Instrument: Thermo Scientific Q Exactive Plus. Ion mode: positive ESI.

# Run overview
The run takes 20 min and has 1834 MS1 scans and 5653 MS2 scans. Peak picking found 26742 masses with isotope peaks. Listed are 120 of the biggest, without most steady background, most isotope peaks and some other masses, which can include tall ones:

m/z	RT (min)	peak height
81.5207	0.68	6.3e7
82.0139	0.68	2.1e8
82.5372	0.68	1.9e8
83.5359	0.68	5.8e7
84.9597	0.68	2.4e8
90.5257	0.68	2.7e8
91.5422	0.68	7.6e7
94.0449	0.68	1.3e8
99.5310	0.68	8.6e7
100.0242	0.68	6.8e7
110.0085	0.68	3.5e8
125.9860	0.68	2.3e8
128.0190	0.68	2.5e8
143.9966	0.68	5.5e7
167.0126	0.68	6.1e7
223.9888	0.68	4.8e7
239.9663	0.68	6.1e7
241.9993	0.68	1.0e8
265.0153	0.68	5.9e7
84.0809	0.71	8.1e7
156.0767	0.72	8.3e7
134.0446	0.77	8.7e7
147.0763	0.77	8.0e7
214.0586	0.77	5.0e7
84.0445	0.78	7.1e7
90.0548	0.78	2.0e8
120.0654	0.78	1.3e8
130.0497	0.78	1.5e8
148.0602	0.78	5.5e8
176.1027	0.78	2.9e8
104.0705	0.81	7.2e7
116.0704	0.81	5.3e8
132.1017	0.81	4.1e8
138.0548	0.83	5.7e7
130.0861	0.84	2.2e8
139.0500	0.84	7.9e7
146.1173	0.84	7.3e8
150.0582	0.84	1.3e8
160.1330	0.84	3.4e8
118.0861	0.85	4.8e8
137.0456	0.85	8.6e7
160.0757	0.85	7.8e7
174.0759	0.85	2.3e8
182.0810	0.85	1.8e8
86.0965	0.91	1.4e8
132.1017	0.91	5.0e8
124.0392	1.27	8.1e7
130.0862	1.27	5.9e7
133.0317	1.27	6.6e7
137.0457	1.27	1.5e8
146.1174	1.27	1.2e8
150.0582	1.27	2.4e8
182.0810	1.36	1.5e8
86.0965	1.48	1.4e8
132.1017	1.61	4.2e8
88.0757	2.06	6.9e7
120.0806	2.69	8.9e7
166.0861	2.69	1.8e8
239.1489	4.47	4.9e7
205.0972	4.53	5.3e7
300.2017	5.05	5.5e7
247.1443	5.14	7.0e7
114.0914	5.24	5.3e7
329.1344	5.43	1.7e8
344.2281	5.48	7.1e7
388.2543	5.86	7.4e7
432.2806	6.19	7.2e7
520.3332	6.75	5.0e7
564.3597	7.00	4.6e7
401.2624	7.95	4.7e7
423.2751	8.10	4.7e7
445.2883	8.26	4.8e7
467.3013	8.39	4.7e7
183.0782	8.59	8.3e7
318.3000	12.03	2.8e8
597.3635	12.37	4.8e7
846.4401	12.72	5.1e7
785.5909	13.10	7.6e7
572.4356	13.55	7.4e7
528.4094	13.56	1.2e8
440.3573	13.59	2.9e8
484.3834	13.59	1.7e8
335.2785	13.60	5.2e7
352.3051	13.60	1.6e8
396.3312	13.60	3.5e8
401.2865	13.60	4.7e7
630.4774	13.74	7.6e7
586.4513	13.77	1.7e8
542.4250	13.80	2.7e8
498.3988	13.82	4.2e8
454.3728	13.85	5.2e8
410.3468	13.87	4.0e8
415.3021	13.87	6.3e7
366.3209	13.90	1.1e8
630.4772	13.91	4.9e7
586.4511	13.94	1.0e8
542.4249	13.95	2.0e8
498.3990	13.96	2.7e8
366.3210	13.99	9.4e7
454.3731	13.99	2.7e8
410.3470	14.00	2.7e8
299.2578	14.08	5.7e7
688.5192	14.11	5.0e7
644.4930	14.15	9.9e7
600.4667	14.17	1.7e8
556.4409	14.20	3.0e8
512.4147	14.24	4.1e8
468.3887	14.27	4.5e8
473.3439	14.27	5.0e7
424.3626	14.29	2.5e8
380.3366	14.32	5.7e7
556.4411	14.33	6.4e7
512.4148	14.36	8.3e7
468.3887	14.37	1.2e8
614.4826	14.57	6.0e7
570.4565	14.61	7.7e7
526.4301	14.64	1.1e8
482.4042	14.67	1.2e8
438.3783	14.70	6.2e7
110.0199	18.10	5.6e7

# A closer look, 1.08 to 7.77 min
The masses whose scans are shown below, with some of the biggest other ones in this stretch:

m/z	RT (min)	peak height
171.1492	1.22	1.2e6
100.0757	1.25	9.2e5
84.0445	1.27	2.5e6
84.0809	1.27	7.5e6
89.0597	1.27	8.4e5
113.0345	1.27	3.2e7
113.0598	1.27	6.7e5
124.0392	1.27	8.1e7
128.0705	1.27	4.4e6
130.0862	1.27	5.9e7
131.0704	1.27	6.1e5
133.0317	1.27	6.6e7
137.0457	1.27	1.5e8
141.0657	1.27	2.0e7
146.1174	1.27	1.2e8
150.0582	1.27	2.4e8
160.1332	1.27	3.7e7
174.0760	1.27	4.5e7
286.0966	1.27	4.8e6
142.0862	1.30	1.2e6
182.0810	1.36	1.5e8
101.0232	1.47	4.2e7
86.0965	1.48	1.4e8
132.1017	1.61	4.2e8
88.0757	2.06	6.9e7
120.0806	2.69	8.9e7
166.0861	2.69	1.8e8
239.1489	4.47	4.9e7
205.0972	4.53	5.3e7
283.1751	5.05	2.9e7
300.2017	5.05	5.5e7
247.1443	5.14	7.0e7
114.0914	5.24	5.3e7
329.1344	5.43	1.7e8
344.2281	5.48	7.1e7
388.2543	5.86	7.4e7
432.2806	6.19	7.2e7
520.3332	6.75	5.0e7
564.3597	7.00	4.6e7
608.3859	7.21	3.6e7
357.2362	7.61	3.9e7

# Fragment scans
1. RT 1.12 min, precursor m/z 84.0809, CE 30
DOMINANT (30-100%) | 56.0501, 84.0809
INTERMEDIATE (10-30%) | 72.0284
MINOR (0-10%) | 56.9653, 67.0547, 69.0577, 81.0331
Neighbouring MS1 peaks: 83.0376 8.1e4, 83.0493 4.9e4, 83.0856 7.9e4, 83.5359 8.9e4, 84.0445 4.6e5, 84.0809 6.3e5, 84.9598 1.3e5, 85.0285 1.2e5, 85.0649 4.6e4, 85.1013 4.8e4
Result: Composition C5H10N+; not identified further. May be an in-source fragment.
Annotated peaks:
  56.0501: C3H6N+ (C2H4 lost)
  67.0547: C5H7+ (NH3 lost)
  84.0809: C5H10N+ (precursor)

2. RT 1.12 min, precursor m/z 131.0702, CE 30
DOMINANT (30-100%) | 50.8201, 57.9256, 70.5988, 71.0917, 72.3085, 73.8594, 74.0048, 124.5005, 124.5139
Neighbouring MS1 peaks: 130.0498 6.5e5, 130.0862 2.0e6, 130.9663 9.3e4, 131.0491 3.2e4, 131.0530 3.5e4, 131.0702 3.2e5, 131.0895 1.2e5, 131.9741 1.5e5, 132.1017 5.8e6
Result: C6H11O3+; most likely C6H10O3 as [M+H]+. No structure assigned. Much of the strong signal is not assigned to this ion. The spectrum may be mixed.

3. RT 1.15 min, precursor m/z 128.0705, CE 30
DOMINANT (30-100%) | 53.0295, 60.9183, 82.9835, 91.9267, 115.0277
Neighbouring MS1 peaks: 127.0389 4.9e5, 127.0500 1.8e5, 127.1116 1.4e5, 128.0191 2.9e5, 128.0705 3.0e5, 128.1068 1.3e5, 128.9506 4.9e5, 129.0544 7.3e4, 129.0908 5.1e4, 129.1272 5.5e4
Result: Best ion formula, uncertain: C6H10NO2+. Much of the strong signal is not assigned to this ion. The spectrum may be mixed.

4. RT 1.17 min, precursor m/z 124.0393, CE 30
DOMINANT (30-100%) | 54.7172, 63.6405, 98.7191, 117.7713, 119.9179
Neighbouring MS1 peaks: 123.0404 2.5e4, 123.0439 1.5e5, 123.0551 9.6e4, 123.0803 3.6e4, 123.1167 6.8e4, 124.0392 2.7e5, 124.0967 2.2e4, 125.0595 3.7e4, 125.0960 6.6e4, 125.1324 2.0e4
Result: Best ion formula, uncertain: C6H6NO2+. A better scan would help confirm this. Much of the strong signal is not assigned to this ion.

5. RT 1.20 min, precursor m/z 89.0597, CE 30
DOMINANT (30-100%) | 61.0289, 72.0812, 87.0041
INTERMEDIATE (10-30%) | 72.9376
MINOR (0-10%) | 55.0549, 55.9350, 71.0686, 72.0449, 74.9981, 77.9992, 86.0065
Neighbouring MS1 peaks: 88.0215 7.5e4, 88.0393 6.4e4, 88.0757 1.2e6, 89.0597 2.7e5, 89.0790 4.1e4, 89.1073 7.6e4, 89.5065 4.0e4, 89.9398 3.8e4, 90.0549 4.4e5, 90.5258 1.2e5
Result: Composition C4H9O2+; not identified further. A better scan would help confirm this. Much of the strong signal is not assigned to this ion.

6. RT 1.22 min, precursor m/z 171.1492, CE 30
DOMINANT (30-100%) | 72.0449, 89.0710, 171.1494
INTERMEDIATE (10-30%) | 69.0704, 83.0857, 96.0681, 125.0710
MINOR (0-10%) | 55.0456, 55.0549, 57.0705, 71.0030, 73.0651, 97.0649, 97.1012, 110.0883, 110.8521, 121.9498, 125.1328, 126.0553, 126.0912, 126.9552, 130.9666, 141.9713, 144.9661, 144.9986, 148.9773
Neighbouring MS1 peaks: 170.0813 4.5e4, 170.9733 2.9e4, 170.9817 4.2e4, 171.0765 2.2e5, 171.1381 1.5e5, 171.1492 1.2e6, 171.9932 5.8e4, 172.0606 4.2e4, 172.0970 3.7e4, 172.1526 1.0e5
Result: [M+H]+ of C9H18N2O; best candidate, uncertain: 3-Cyclohexyl-1,1-dimethylurea, CN(C)C(=O)NC1CCCCC1.
Possible structures for C9H18N2O [M+H]+ (probability):
  3-Cyclohexyl-1,1-dimethylurea, CN(C)C(=O)NC1CCCCC1 (54%)
  something else (46%)
Annotated peaks:
  55.0549: C4H7+ (C5H12N2O lost)
  57.0705: C4H9+ (C5H10N2O lost)
  69.0704: C5H9+ (C4H10N2O lost)
  72.0449: C3H6NO+ (C6H13N lost)
  83.0857: C6H11+ (C3H8N2O lost)
  89.0710: C3H9N2O+ (C6H10 lost)
  126.0912: C7H12NO+ (C2H7N lost)
  171.1494: C9H19N2O+ (precursor)

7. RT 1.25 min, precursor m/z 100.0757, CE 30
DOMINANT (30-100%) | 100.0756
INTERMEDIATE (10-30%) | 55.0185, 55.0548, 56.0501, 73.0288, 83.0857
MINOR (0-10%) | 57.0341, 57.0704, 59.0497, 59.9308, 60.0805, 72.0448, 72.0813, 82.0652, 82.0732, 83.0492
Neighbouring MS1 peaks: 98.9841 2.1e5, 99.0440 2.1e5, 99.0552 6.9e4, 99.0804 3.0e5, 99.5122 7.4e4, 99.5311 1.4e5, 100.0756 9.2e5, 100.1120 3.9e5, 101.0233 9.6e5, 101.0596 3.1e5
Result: Composition C5H10NO+; not identified further.
Possible structures for C5H11NO2 [M+H-H2O]+ (probability):
  5-aminopentanoate, NCCCCC(=O)O (12%)
  something else (88%)
Annotated peaks:
  55.0185: C3H3O+ (C2H7N lost)
  55.0548: C4H7+ (CH3NO lost)
  56.0501: C3H6N+ (C2H4O lost)
  57.0704: C4H9+ (HNCO lost)
  59.0497: C3H7O+ (C2H3N lost)
  72.0448: C3H6NO+ (C2H4 lost)
  72.0813: C4H10N+ (CO lost)
  82.0652: C5H8N+ (H2O lost)
  83.0492: C5H7O+ (NH3 lost)
  100.0756: C5H10NO+ (precursor)

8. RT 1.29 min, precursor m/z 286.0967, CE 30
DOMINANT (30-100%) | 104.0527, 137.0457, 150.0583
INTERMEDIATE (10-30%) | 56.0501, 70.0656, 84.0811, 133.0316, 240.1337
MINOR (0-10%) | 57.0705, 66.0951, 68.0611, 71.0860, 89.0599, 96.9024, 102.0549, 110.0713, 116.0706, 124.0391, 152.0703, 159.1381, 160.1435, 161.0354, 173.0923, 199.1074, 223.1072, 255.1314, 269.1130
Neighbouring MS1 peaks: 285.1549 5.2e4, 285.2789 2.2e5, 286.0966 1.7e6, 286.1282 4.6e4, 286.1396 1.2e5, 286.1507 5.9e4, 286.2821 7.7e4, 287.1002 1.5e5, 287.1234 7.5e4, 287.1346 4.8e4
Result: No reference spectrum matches. Tentative formulas, best first: C10H16N5O3S+, score 0.57. Top candidate: [M+H]+ of C10H15N5O3S. If C10H16N5O3S+: peaks explained: 173.0923 C7H13N2O3+, 150.0583 C5H12NO2S+, 137.0457 C5H5N4O+, 133.0316 C5H9O2S+, 124.0391 C6H6NO2+, 116.0706 C5H10NO2+, 110.0713 C5H8N3+, 104.0527 C4H10NS+, 102.0549 C4H8NO2+, 84.0811 C5H10N+, 71.0860 C5H11+, 70.0656 C4H8N+, 57.0705 C4H9+, 56.0501 C3H6N+.

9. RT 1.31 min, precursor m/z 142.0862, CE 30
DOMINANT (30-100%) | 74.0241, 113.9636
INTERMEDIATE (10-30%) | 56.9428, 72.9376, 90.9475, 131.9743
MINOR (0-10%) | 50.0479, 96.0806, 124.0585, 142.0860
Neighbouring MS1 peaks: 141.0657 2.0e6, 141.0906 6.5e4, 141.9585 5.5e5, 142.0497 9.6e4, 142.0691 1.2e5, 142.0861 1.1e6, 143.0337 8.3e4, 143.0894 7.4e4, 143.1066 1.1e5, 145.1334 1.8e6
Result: C7H12NO2+; most likely C7H11NO2 as [M+H]+. No structure assigned. Much of the strong signal is not assigned to this ion.

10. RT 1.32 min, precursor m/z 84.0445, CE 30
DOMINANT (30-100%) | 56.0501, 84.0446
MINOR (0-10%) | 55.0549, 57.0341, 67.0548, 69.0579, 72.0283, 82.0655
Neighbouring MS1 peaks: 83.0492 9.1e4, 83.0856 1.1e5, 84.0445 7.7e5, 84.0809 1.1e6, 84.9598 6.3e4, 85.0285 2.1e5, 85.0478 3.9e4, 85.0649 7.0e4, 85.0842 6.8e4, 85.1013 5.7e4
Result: C4H6NO+; most likely C4H5NO as [M+H]+. No structure assigned. The spectrum may be mixed.
Annotated peaks:
  56.0501: C3H6N+ (CO lost)
  84.0446: C4H6NO+ (precursor)

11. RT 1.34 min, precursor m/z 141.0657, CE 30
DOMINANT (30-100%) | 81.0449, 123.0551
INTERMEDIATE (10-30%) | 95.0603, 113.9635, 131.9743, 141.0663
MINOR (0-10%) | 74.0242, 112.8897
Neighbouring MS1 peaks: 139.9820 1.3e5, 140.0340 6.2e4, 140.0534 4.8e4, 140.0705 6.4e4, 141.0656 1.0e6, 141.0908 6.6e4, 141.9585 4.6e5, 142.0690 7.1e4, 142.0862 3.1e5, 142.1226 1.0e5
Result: [M+H]+ of C6H8N2O2; best candidate, uncertain: imidazole propionate, O=C(O)CCc1c[nH]cn1.
Possible structures for C6H8N2O2 [M+H]+ (probability):
  imidazole propionate, O=C(O)CCc1c[nH]cn1 (52%)
  2-(1,2-dihydropyrazin-2-yl)acetic acid, O=C(O)CC1C=NC=CN1 (5%)
  something else (43%)
Annotated peaks:
  74.0242: C2H4NO2+ (C4H5N lost)
  81.0449: C4H5N2+ (C2H4O2 lost)
  95.0603: C5H7N2+ (CH2O2 lost)
  123.0551: C6H7N2O+ (H2O lost)
  141.0663: C6H9N2O2+ (precursor)

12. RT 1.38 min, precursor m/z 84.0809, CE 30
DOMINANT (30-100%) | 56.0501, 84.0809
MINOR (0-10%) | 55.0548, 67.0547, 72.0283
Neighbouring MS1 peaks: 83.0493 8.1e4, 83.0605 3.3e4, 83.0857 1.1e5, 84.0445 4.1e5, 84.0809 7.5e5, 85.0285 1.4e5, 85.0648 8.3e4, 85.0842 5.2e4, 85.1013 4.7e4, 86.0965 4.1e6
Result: Composition C5H10N+; not identified further. May be an in-source fragment.
Annotated peaks:
  55.0548: C4H7+ (CH3N lost)
  56.0501: C3H6N+ (C2H4 lost)
  67.0547: C5H7+ (NH3 lost)
  84.0809: C5H10N+ (precursor)

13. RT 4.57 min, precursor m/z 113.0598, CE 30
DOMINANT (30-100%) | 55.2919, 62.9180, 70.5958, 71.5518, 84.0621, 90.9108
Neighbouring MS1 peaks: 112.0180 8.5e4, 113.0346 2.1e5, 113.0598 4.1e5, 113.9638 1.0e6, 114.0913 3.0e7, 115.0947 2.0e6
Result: Best ion formula, uncertain: C6H9O2+. Much of the strong signal is not assigned to this ion. The spectrum may be mixed.

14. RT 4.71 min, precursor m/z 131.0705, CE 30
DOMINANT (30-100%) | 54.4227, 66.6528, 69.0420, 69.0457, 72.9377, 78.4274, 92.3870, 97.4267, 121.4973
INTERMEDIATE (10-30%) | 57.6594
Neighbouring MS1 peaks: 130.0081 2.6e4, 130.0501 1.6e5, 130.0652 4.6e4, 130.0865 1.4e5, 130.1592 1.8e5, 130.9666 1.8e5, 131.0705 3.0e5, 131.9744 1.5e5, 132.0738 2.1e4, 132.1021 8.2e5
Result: Best ion formula, uncertain: C6H11O3+. A better scan would help confirm this. Much of the strong signal is not assigned to this ion.

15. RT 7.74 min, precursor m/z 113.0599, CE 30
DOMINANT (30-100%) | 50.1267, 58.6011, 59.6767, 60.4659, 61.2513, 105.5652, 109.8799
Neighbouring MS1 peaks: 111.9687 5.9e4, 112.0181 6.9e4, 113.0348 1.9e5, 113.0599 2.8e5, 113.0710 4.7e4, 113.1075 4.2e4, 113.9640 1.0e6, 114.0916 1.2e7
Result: Composition C6H9O2+; not identified further. A better scan would help confirm this. Much of the strong signal is not assigned to this ion. The spectrum may be mixed.

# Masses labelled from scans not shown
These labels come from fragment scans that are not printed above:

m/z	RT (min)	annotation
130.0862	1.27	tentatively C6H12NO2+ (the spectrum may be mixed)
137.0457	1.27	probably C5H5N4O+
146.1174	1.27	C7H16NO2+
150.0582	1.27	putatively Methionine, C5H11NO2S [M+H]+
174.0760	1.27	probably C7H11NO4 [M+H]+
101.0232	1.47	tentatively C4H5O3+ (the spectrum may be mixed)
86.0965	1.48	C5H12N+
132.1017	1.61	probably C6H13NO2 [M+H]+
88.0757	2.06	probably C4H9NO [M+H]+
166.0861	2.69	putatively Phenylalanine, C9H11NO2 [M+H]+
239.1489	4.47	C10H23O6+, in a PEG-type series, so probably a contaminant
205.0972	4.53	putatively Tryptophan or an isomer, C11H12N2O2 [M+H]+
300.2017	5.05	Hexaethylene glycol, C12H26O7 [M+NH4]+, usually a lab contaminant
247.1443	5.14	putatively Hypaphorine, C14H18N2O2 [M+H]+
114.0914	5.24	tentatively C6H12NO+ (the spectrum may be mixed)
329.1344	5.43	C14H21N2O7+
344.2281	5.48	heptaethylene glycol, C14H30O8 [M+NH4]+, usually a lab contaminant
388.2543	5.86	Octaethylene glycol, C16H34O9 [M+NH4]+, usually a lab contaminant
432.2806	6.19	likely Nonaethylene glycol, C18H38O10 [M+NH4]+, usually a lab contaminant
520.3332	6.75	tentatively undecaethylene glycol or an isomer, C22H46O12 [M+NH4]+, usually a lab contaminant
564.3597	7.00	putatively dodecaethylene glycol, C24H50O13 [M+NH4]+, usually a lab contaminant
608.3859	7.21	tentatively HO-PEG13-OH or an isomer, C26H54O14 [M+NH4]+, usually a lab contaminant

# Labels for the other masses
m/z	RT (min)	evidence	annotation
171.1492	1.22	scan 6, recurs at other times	tentatively 3-Cyclohexyl-1,1-dimethylurea, C9H18N2O [M+H]+ (perhaps background, or a peak's tail)
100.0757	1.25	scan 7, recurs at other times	C5H10NO+ (perhaps background, or a peak's tail)
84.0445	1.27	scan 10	probably C4H5NO [M+H]+ (the spectrum may be mixed)
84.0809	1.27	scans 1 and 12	C5H10N+
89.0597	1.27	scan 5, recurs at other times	probably C4H9O2+ (the spectrum may be mixed) (perhaps background, or a peak's tail)
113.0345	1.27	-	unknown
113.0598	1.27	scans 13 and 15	tentatively C6H9O2+ (the spectrum may be mixed)
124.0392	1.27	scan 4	tentatively C6H6NO2+ (the spectrum may be mixed)
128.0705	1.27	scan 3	tentatively C6H10NO2+ (the spectrum may be mixed)
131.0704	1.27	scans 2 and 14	probably C6H10O3 [M+H]+ (the spectrum may be mixed)
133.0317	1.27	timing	probably [M+H-NH3]+ of the molecule that gives 150.0582 (putatively Methionine)
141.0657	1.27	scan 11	tentatively imidazole propionate, C6H8N2O2 [M+H]+
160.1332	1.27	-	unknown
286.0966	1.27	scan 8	unknown
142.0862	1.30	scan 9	probably C7H11NO2 [M+H]+ (the spectrum may be mixed)
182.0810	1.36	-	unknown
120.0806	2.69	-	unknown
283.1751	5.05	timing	probably [M+H]+ of the molecule that gives 300.2017 (Hexaethylene glycol), usually a lab contaminant
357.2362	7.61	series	likely an ethoxylated polymer, in a series with steps of C2H4O

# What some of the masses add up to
- At 1.27 min, 2 masses probably come from one molecule, putatively Methionine (C5H11NO2S): 150.0582 [M+H]+ and 133.0317 [M+H-NH3]+.
- At 5.05 min, 2 masses probably come from one molecule, Hexaethylene glycol (C12H26O7), usually a lab contaminant: 300.2017 [M+NH4]+ and 283.1751 [M+H]+.